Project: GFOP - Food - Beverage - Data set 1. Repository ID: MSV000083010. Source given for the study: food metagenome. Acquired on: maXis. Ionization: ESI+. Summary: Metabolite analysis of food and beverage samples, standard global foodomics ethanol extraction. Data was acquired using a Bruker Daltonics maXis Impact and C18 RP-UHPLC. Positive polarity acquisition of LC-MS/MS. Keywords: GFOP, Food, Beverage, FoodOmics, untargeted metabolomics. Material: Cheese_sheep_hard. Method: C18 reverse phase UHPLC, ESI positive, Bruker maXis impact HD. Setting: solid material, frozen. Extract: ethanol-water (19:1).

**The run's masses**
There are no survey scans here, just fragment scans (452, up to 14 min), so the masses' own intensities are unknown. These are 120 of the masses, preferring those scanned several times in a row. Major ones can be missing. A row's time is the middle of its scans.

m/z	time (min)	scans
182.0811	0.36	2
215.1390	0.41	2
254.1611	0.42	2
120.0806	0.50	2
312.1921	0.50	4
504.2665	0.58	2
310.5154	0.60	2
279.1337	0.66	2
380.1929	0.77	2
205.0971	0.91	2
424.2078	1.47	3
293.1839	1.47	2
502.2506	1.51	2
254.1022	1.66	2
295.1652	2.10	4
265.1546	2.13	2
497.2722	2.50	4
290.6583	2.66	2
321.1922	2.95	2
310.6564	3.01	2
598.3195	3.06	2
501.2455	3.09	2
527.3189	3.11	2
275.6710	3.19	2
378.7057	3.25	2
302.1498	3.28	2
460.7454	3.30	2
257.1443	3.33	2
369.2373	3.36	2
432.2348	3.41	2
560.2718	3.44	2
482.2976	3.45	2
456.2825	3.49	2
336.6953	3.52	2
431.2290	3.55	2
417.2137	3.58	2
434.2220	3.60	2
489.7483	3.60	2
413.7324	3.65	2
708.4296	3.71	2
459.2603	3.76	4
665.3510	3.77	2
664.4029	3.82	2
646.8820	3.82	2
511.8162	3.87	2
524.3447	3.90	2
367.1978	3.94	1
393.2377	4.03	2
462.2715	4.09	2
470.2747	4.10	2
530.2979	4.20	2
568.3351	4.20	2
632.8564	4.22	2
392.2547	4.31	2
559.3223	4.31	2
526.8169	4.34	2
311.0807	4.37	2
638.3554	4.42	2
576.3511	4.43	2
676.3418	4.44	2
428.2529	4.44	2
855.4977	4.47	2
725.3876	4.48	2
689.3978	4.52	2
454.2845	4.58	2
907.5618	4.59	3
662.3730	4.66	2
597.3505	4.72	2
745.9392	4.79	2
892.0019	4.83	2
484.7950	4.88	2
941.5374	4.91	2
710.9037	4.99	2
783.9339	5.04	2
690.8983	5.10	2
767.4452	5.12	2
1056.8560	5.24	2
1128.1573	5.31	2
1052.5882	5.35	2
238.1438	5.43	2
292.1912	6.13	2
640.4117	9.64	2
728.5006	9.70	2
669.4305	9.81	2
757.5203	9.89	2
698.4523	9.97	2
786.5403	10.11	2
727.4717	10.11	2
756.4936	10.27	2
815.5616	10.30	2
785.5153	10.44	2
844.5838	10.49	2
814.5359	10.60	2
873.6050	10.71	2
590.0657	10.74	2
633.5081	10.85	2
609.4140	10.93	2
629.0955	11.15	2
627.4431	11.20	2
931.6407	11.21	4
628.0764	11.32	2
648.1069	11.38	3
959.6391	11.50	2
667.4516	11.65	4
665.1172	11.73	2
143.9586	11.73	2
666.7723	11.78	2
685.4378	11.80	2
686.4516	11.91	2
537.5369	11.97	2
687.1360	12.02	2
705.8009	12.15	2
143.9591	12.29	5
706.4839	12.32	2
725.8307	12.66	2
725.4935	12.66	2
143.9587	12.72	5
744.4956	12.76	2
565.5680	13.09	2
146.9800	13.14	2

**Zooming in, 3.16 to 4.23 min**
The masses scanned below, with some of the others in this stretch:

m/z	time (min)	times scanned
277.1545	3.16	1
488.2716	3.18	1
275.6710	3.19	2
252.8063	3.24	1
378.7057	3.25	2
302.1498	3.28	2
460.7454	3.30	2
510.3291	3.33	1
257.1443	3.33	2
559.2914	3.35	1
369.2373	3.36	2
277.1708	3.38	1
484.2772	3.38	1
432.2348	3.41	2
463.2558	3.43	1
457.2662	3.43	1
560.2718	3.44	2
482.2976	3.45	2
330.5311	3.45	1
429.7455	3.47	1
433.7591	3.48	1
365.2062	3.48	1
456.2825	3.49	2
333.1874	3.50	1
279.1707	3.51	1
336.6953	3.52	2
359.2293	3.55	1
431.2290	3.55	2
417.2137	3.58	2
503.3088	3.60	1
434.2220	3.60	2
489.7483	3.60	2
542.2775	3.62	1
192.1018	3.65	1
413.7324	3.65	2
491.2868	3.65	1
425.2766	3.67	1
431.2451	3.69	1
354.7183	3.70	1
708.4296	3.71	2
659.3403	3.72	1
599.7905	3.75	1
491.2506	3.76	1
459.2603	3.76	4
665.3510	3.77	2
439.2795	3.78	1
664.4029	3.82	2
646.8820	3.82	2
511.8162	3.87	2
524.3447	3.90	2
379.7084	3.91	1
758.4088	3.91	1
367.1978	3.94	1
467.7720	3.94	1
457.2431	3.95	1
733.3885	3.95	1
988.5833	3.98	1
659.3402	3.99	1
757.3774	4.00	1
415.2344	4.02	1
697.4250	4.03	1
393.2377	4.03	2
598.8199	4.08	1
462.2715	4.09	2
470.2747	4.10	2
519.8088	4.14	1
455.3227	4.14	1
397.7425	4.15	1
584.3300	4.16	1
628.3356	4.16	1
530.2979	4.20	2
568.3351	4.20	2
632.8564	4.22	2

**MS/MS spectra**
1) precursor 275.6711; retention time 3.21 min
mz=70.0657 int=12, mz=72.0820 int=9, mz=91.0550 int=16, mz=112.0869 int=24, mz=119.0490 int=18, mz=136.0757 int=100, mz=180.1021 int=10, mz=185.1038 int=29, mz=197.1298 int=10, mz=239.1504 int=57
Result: Fragments with one fitting formula: 70.0657 C4H8N+.

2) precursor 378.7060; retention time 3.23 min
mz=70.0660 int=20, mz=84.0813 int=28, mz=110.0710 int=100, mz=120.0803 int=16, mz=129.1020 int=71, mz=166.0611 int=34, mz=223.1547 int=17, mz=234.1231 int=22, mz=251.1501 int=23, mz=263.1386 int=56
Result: Fragments with one fitting formula: 120.0803 C8H10N+, 84.0813 C5H10N+, 70.0660 C4H8N+. Often a marker: 120.0803 (phenylalanine immonium), 84.0813 (lysine or pipecolate immonium), 70.0660 (proline immonium); isomers are possible.

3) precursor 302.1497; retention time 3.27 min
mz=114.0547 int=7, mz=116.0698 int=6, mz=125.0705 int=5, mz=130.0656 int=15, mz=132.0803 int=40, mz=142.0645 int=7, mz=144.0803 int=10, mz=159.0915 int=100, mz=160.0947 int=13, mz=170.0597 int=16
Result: [M+H]+ of C16H19N3O3; probably trp-pro, NC(Cc1c[nH]c2ccccc12)C(=O)N1CCCC1C(=O)O or a near isomer.
Annotated peaks:
- 114.0547: C5H8NO2+
- 116.0698: C5H10NO2+
- 125.0705: C6H9N2O+
- 130.0656: C9H8N+
- 132.0803: C9H10N+
- 142.0645: C10H8N+
- 144.0803: C10H10N+
- 159.0915: C10H11N2+
- 170.0597: C11H8NO+

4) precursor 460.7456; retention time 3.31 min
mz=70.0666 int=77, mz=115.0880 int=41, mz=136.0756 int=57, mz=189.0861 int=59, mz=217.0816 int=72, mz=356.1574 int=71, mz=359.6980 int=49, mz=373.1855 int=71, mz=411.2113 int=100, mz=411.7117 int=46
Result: Unassigned.

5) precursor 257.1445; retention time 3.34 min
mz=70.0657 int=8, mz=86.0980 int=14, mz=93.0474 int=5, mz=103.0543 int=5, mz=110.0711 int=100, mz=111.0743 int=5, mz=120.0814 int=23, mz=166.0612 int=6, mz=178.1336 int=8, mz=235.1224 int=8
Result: Fragments with one fitting formula: 120.0814 C8H10N+, 70.0657 C4H8N+. Often a marker: 120.0814 (phenylalanine immonium); isomers are possible.

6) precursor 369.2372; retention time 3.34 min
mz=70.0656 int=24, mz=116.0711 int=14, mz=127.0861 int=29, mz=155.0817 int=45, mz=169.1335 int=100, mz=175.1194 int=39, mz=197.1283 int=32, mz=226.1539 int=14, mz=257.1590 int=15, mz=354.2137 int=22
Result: Fragments with one fitting formula: 116.0711 C5H10NO2+, 70.0656 C4H8N+. Often a marker: 70.0656 (proline immonium); isomers are possible. Candidate ion formulas, none certain: C19H33N2O5+, score 0.14.

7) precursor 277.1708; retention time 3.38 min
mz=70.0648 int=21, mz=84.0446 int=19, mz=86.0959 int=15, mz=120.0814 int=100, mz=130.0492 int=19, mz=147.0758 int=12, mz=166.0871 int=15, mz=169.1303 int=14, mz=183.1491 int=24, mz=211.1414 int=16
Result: Fragments with one fitting formula: 120.0814 C8H10N+, 86.0959 C5H12N+, 84.0446 C4H6NO+, 70.0648 C4H8N+. Often a marker: 120.0814 (phenylalanine immonium), 86.0959 (leucine or isoleucine immonium), 84.0446 (glutamate or glutamine fragment); isomers are possible. Candidate ion formulas, none certain: C19H21N2+, score 0.32.

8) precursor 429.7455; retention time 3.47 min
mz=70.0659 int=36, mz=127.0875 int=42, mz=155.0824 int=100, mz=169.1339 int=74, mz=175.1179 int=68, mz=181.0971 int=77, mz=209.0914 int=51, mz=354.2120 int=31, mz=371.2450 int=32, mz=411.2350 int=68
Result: Fragments with one fitting formula: 169.1339 C9H17N2O+, 127.0875 C6H11N2O+, 70.0659 C4H8N+. Often a marker: 70.0659 (proline immonium); isomers are possible.

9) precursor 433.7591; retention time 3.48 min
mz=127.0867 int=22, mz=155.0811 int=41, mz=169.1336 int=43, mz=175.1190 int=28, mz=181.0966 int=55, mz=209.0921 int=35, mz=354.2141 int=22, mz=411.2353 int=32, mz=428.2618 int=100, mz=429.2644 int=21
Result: Fragments with one fitting formula: 127.0867 C6H11N2O+.

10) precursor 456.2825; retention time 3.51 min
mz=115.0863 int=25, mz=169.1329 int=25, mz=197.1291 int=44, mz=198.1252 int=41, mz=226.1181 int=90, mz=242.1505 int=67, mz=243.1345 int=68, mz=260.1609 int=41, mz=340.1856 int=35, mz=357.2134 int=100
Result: Likely formula C21H37N5O6 ([M+H]+, ion C21H38N5O6+).
Annotated peaks:
- 115.0863: C5H11N2O+
- 169.1329: C9H17N2O+
- 197.1291: C10H17N2O2+
- 226.1181: C10H16N3O3+
- 242.1505: C11H20N3O3+
- 243.1345: C11H19N2O4+
- 260.1609: C11H22N3O4+
- 340.1856: C16H26N3O5+
- 357.2134: C16H29N4O5+
Ranked candidates for C21H37N5O6 [M+H]+:
- CC(C)CC(NC(=O)C(CCC(N)=O)NC(=O)C1CCCN1C(=O)C(N)C(C)C)C(=O)O (in silico): 0.15
- CCC(C)C(NC(=O)C(CCC(N)=O)NC(=O)C1CCCN1C(=O)C(N)C(C)C)C(=O)O (in silico): 0.05
- none of these: 0.80

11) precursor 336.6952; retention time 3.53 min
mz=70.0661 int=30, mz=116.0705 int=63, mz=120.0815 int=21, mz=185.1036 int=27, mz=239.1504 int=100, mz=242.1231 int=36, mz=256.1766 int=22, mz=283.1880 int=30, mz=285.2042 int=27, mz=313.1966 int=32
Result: Fragments with one fitting formula: 120.0815 C8H10N+, 116.0705 C5H10NO2+. Often a marker: 120.0815 (phenylalanine immonium); isomers are possible.

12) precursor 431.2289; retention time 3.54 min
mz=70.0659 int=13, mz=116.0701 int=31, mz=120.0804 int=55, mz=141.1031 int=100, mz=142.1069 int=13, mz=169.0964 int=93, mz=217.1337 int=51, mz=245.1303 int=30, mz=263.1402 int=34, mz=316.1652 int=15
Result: Likely formula C22H30N4O5 ([M+H]+, ion C22H31N4O5+).
Annotated peaks:
- 70.0659: C4H8N+
- 116.0701: C5H10NO2+
- 120.0804: C8H10N+
- 141.1031: C7H13N2O+
- 169.0964: C8H13N2O2+
- 217.1337: C13H17N2O+
- 263.1402: C14H19N2O3+
- 316.1652: C17H22N3O3+
Ranked candidates for C22H30N4O5 [M+H]+:
- CC(N)C(=O)N1CCCC1C(=O)NC(Cc1ccccc1)C(=O)N1CCCC1C(=O)O (in silico): 0.22
- none of these: 0.78

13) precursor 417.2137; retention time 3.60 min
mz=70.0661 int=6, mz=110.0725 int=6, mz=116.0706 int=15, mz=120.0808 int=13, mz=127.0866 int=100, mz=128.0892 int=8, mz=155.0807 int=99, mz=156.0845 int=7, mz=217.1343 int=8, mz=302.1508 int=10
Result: Likely formula C21H28N4O5 ([M+H]+, ion C21H29N4O5+). Class: Polypeptides.
Annotated peaks:
- 70.0661: C4H8N+
- 116.0706: C5H10NO2+
- 120.0808: C8H10N+
- 127.0866: C6H11N2O+
- 155.0807: C7H11N2O2+
- 217.1343: C13H17N2O+
Ranked candidates for C21H28N4O5 [M+H]+:
- NCC(=O)N1CCCC1C(=O)NC(Cc1ccccc1)C(=O)N1CCCC1C(=O)O (in silico): 0.21
- none of these: 0.79

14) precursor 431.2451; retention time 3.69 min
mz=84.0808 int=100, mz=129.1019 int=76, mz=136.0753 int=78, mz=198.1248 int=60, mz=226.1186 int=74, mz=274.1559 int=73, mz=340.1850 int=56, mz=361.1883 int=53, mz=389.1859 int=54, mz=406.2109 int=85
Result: Fragments with one fitting formula: 84.0808 C5H10N+. Often a marker: 84.0808 (lysine or pipecolate immonium); isomers are possible.

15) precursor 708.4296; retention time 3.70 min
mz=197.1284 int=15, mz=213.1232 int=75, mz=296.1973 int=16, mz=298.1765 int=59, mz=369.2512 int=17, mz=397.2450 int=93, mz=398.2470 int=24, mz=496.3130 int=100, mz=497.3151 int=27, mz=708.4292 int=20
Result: [M+H]+ of C34H57N7O9; probably CC(C)C(NC(=O)C(NC(=O)C1CCCN1C(=O)C(N)C(C)O)C(C)C)C(=O)NC(C(=O)N1CCCC1C(=O)N1CCCC1C(=O)O)C(C)C or a near isomer.
Annotated peaks:
- 197.1284: C10H17N2O2+
- 213.1232: C10H17N2O3+
- 296.1973: C15H26N3O3+
- 496.3130: C24H42N5O6+
- 708.4292: C34H58N7O9+ (precursor)

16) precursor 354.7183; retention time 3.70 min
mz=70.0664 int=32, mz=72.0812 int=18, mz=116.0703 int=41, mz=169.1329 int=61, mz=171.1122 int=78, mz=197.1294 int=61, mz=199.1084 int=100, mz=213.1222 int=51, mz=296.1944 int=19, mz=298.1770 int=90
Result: Fragments with one fitting formula: 116.0703 C5H10NO2+, 72.0812 C4H10N+.

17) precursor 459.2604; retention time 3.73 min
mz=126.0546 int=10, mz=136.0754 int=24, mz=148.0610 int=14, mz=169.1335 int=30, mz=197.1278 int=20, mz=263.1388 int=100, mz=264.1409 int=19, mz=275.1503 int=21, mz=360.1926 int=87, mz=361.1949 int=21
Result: Likely formula C24H34N4O5 ([M+H]+, ion C24H35N4O5+).
Annotated peaks:
- 126.0546: C6H8NO2+
- 136.0754: C8H10NO+
- 148.0610: C5H10NO4+
- 169.1335: C9H17N2O+
- 197.1278: C10H17N2O2+
- 263.1388: C14H19N2O3+
- 275.1503: C14H19N4O2+
- 360.1926: C19H26N3O4+
Ranked candidates for C24H34N4O5 [M+H]+:
- CC(C)C(N)C(=O)N1CCCC1C(=O)N1CCCC1C(=O)NC(Cc1ccccc1)C(=O)O (in silico): 0.22
- none of these: 0.78

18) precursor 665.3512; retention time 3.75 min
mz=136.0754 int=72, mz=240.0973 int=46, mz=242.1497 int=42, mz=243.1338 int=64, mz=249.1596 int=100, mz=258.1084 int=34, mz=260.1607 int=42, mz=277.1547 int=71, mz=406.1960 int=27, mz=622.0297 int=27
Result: Likely formula C31H48N6O10 ([M+H]+, ion C31H49N6O10+). Class: Carboxylic acids and derivatives.
Annotated peaks:
- 136.0754: C8H10NO+
- 240.0973: C10H14N3O4+
- 242.1497: C11H20N3O3+
- 249.1596: C14H21N2O2+
- 258.1084: C10H16N3O5+
- 260.1607: C11H22N3O4+
- 277.1547: C15H21N2O3+
- 406.1960: C20H28N3O6+
Ranked candidates for C31H48N6O10 [M+H]+:
- CC(C)CC(NC(=O)C(CCC(N)=O)NC(=O)C(CCC(=O)O)NC(=O)C(CC(C)C)NC(=O)C(N)Cc1ccc(O)cc1)C(=O)O (in silico): 0.07
- CCC(C)C(NC(=O)C(CCC(N)=O)NC(=O)C(CCC(=O)O)NC(=O)C(CC(C)C)NC(=O)C(N)Cc1ccc(O)cc1)C(=O)O (in silico): 0.04
- CCC(C)C(NC(=O)C(N)Cc1ccc(O)cc1)C(=O)NC(CCC(=O)O)C(=O)NC(CCC(N)=O)C(=O)NC(CC(C)C)C(=O)O (in silico): 0.03
- none of these: 0.86

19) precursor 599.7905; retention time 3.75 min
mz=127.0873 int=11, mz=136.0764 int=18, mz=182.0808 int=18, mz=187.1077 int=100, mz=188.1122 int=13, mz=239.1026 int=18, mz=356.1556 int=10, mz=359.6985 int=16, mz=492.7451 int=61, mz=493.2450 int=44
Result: Fragments with one fitting formula: 136.0764 C8H10NO+, 127.0873 C6H11N2O+. Often a marker: 136.0764 (tyrosine immonium); isomers are possible.

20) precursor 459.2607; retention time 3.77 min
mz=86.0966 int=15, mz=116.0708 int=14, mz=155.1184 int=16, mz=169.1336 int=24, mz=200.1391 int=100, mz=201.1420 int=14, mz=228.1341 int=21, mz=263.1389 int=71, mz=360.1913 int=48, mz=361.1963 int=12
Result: Likely formula C24H34N4O5 ([M+H]+, ion C24H35N4O5+). Class: Polypeptides.
Annotated peaks:
- 86.0966: C5H12N+
- 116.0708: C5H10NO2+
- 155.1184: C8H15N2O+
- 169.1336: C9H17N2O+
- 200.1391: C9H18N3O2+
- 228.1341: C10H18N3O3+
- 263.1389: C14H19N2O3+
- 360.1913: C19H26N3O4+
Ranked candidates for C24H34N4O5 [M+H]+:
- CC(C)C(N)C(=O)N1CCCC1C(=O)N1CCCC1C(=O)NC(Cc1ccccc1)C(=O)O (in silico): 0.19
- none of these: 0.81

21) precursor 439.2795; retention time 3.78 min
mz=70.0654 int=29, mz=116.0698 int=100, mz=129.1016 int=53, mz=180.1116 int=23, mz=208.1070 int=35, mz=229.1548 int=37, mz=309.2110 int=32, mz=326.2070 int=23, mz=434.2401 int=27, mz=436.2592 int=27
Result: Fragments with one fitting formula: 116.0698 C5H10NO2+, 70.0654 C4H8N+. Often a marker: 70.0654 (proline immonium); isomers are possible.

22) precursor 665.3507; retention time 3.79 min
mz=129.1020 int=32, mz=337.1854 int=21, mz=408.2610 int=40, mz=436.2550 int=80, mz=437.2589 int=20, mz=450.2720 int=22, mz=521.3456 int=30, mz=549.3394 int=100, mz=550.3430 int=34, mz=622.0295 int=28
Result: Likely formula C31H48N6O10 ([M+H]+, ion C31H49N6O10+). This scan alone may not settle the call.
Annotated peaks:
- 129.1020: C6H13N2O+
Ranked candidates for C31H48N6O10 [M+H]+:
- CC(C)CC(NC(=O)C(CCC(N)=O)NC(=O)C(CCC(=O)O)NC(=O)C(CC(C)C)NC(=O)C(N)Cc1ccc(O)cc1)C(=O)O (in silico): 0.06
- CCC(C)C(NC(=O)C(CCC(N)=O)NC(=O)C(CCC(=O)O)NC(=O)C(CC(C)C)NC(=O)C(N)Cc1ccc(O)cc1)C(=O)O (in silico): 0.04
- none of these: 0.90

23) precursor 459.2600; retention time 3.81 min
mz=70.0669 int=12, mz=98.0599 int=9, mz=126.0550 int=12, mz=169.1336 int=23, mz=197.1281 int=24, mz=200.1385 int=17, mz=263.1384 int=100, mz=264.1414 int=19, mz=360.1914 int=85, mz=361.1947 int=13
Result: Likely formula C24H34N4O5 ([M+H]+, ion C24H35N4O5+).
Annotated peaks:
- 98.0599: C5H8NO+
- 126.0550: C6H8NO2+
- 169.1336: C9H17N2O+
- 197.1281: C10H17N2O2+
- 200.1385: C9H18N3O2+
- 263.1384: C14H19N2O3+
- 360.1914: C19H26N3O4+
Ranked candidates for C24H34N4O5 [M+H]+:
- CC(C)C(N)C(=O)N1CCCC1C(=O)N1CCCC1C(=O)NC(Cc1ccccc1)C(=O)O (in silico): 0.23
- none of these: 0.77

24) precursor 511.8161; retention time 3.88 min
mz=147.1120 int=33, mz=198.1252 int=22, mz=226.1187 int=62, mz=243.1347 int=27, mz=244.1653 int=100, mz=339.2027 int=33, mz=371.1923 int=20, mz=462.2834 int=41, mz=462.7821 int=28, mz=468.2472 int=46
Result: Fragments with one fitting formula: 147.1120 C6H15N2O2+.

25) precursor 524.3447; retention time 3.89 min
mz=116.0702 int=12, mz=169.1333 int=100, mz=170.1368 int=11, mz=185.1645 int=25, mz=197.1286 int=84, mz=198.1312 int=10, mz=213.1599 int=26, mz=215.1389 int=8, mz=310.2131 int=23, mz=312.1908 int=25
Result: [M+H]+ of C26H45N5O6; a weak lead is CC(C)CC(NC(=O)C(N)C(C)C)C(=O)N1CCCC1C(=O)NC(C(=O)N1CCCC1C(=O)O)C(C)C or something close to it.
Annotated peaks:
- 116.0702: C5H10NO2+
- 169.1333: C9H17N2O+
- 185.1645: C10H21N2O+
- 197.1286: C10H17N2O2+
- 213.1599: C11H21N2O2+
- 215.1389: C10H19N2O3+
- 310.2131: C16H28N3O3+
- 312.1908: C15H26N3O4+

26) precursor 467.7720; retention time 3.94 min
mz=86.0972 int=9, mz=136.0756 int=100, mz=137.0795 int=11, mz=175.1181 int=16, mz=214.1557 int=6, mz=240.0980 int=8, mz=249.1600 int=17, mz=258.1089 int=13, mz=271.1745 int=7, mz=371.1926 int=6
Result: Fragments with one fitting formula: 86.0972 C5H12N+.

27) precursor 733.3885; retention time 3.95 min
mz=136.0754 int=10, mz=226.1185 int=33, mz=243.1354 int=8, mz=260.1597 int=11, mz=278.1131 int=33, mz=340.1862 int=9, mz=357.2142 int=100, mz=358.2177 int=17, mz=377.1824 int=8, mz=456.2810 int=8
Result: [M+H]+ of C34H52N8O10; a weak lead is CCC(C)C(NC(=O)C1CCCN1C(=O)C(Cc1ccc(O)cc1)NC(=O)C(CC(N)=O)NC(=O)C(N)CCC(N)=O)C(=O)NC(C(=O)O)C(C)C or something close to it. Class: Carboxylic acids and derivatives.
Annotated peaks:
- 136.0754: C8H10NO+
- 226.1185: C10H16N3O3+
- 243.1354: C12H15N6+
- 260.1597: C11H22N3O4+

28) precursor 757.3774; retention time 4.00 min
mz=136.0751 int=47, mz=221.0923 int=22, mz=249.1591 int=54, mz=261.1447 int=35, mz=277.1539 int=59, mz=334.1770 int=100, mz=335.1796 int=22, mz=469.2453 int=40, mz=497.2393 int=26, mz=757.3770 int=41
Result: [M+H]+ of C37H52N6O11; a weak lead is CC(C)CC(NC(=O)C(N)Cc1ccc(O)cc1)C(=O)NCC(=O)NC(Cc1ccc(O)cc1)C(=O)NC(CC(C)C)C(=O)NC(CCC(=O)O)C(=O)O or something close to it.
Annotated peaks:
- 136.0751: C8H10NO+
- 221.0923: C11H13N2O3+
- 249.1591: C14H21N2O2+
- 277.1539: C15H21N2O3+
- 334.1770: C17H24N3O4+
- 757.3770: C37H53N6O11+ (precursor)

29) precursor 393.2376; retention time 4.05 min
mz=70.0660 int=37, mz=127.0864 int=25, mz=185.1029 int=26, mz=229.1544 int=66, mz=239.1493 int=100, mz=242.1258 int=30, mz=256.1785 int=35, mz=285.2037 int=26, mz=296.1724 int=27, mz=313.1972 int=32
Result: Fragments with one fitting formula: 70.0660 C4H8N+. Often a marker: 70.0660 (proline immonium); isomers are possible.

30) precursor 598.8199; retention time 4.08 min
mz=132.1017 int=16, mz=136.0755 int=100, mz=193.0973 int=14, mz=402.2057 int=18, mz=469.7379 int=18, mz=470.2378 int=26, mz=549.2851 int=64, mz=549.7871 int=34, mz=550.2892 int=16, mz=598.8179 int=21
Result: Unassigned.

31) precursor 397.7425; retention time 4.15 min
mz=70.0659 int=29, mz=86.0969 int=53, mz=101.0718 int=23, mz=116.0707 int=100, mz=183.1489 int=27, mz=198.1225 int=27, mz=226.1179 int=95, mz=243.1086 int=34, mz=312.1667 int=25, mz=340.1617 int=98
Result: Fragments with one fitting formula: 116.0707 C5H10NO2+, 101.0718 C4H9N2O+, 86.0969 C5H12N+, 70.0659 C4H8N+. Often a marker: 86.0969 (leucine or isoleucine immonium), 70.0659 (proline immonium); isomers are possible.

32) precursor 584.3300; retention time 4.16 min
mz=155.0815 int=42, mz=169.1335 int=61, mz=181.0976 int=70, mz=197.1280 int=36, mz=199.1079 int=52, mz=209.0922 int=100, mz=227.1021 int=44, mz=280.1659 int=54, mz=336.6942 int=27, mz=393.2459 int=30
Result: Unassigned.

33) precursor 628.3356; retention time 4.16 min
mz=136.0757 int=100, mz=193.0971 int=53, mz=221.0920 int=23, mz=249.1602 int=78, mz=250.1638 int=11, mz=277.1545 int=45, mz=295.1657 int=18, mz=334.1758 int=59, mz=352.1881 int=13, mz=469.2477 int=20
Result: [M+H]+ of C32H45N5O8; a weak lead is CC(C)CC(NC(=O)C(Cc1ccc(O)cc1)NC(=O)CNC(=O)C(CC(C)C)NC(=O)C(N)Cc1ccc(O)cc1)C(=O)O or something close to it. Class: Polypeptides.
Annotated peaks:
- 136.0757: C8H10NO+
- 193.0971: C10H13N2O2+
- 221.0920: C11H13N2O3+
- 249.1602: C14H21N2O2+
- 277.1545: C15H21N2O3+
- 295.1657: C15H23N2O4+
- 334.1758: C17H24N3O4+
- 469.2477: C30H33N2O3+
Ranked candidates for C32H45N5O8 [M+H]+:
- CC(C)CC(NC(=O)C(Cc1ccc(O)cc1)NC(=O)CNC(=O)C(CC(C)C)NC(=O)C(N)Cc1ccc(O)cc1)C(=O)O: 0.41
- CCC(C)C(NC(=O)C(N)Cc1ccc(O)cc1)C(=O)NCC(=O)NC(Cc1ccc(O)cc1)C(=O)NC(CC(C)C)C(=O)O (in silico): 0.05
- none of these: 0.54

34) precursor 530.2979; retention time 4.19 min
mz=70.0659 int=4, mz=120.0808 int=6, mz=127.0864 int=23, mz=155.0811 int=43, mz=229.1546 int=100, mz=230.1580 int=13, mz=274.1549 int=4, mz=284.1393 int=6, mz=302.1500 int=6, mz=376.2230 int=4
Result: Likely formula C27H39N5O6 ([M+H]+, ion C27H40N5O6+).
Annotated peaks:
- 70.0659: C4H8N+
- 120.0808: C8H10N+
- 127.0864: C6H11N2O+
- 155.0811: C7H11N2O2+
- 229.1546: C11H21N2O3+
- 284.1393: C16H18N3O2+
- 302.1500: C16H20N3O3+
Ranked candidates for C27H39N5O6 [M+H]+:
- CCC(C)C(NC(=O)C1CCCN1C(=O)C(Cc1ccccc1)NC(=O)C1CCCN1C(=O)CN)C(=O)O: 0.49
- CC(C)CC(NC(=O)C1CCCN1C(=O)C(Cc1ccccc1)NC(=O)C1CCCN1C(=O)CN)C(=O)O: 0.21
- none of these: 0.30

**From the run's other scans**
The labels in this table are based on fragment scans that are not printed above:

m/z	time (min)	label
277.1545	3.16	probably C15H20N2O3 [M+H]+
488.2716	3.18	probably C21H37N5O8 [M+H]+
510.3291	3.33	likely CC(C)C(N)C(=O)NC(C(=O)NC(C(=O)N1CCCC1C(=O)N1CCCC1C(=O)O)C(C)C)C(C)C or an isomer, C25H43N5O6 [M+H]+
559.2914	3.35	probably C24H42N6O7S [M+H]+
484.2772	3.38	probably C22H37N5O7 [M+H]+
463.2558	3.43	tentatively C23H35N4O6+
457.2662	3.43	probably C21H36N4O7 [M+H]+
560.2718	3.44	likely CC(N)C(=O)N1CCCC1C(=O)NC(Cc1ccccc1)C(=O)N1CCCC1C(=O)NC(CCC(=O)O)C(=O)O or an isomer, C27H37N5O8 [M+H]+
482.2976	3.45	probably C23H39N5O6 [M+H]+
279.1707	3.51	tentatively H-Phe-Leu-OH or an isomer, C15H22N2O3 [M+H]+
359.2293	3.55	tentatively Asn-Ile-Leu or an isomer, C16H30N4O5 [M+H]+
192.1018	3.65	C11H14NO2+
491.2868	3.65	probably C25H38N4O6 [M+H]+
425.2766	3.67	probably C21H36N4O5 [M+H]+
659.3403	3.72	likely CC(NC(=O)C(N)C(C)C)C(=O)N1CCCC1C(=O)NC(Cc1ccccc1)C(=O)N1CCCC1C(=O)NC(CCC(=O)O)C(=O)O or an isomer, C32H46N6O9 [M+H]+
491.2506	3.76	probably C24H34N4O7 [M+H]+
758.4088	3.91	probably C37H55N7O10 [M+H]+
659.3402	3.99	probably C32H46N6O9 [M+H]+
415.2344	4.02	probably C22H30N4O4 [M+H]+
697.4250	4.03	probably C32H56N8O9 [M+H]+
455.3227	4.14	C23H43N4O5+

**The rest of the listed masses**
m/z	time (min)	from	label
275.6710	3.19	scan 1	unassigned
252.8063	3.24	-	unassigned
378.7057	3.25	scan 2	unassigned
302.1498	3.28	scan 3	likely trp-pro or an isomer, C16H19N3O3 [M+H]+
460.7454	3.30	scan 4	unassigned
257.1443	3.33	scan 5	unassigned
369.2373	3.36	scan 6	unassigned
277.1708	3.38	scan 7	unassigned
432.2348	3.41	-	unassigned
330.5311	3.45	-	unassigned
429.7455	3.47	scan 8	unassigned
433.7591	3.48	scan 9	unassigned
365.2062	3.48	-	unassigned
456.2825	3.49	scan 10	probably C21H37N5O6 [M+H]+
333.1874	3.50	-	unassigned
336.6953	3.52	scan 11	unassigned
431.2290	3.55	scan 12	probably C22H30N4O5 [M+H]+
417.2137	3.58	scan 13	probably C21H28N4O5 [M+H]+
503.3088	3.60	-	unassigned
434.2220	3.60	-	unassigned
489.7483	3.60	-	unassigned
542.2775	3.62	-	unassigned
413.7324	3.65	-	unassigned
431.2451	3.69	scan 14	unassigned
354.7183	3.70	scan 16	unassigned
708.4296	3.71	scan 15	likely CC(C)C(NC(=O)C(NC(=O)C1CCCN1C(=O)C(N)C(C)O)C(C)C)C(=O)NC(C(=O)N1CCCC1C(=O)N1CCCC1C(=O)O)C(C)C or an isomer, C34H57N7O9 [M+H]+
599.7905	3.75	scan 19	unassigned
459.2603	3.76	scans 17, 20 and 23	probably C24H34N4O5 [M+H]+
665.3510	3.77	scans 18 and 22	probably C31H48N6O10 [M+H]+
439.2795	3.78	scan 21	unassigned
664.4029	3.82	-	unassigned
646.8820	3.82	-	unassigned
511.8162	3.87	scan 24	unassigned
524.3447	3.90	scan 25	tentatively CC(C)CC(NC(=O)C(N)C(C)C)C(=O)N1CCCC1C(=O)NC(C(=O)N1CCCC1C(=O)O)C(C)C or an isomer, C26H45N5O6 [M+H]+
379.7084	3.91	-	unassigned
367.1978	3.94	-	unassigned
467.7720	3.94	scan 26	unassigned
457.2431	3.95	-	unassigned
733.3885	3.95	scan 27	tentatively CCC(C)C(NC(=O)C1CCCN1C(=O)C(Cc1ccc(O)cc1)NC(=O)C(CC(N)=O)NC(=O)C(N)CCC(N)=O)C(=O)NC(C(=O)O)C(C)C or an isomer, C34H52N8O10 [M+H]+
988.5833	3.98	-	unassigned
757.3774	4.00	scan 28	tentatively CC(C)CC(NC(=O)C(N)Cc1ccc(O)cc1)C(=O)NCC(=O)NC(Cc1ccc(O)cc1)C(=O)NC(CC(C)C)C(=O)NC(CCC(=O)O)C(=O)O or an isomer, C37H52N6O11 [M+H]+
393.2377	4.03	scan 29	unassigned
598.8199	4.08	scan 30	unassigned
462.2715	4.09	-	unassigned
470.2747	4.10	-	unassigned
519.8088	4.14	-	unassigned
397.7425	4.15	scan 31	unassigned
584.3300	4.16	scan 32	unassigned
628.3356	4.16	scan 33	tentatively CC(C)CC(NC(=O)C(Cc1ccc(O)cc1)NC(=O)CNC(=O)C(CC(C)C)NC(=O)C(N)Cc1ccc(O)cc1)C(=O)O or an isomer, C32H45N5O8 [M+H]+
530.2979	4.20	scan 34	probably C27H39N5O6 [M+H]+
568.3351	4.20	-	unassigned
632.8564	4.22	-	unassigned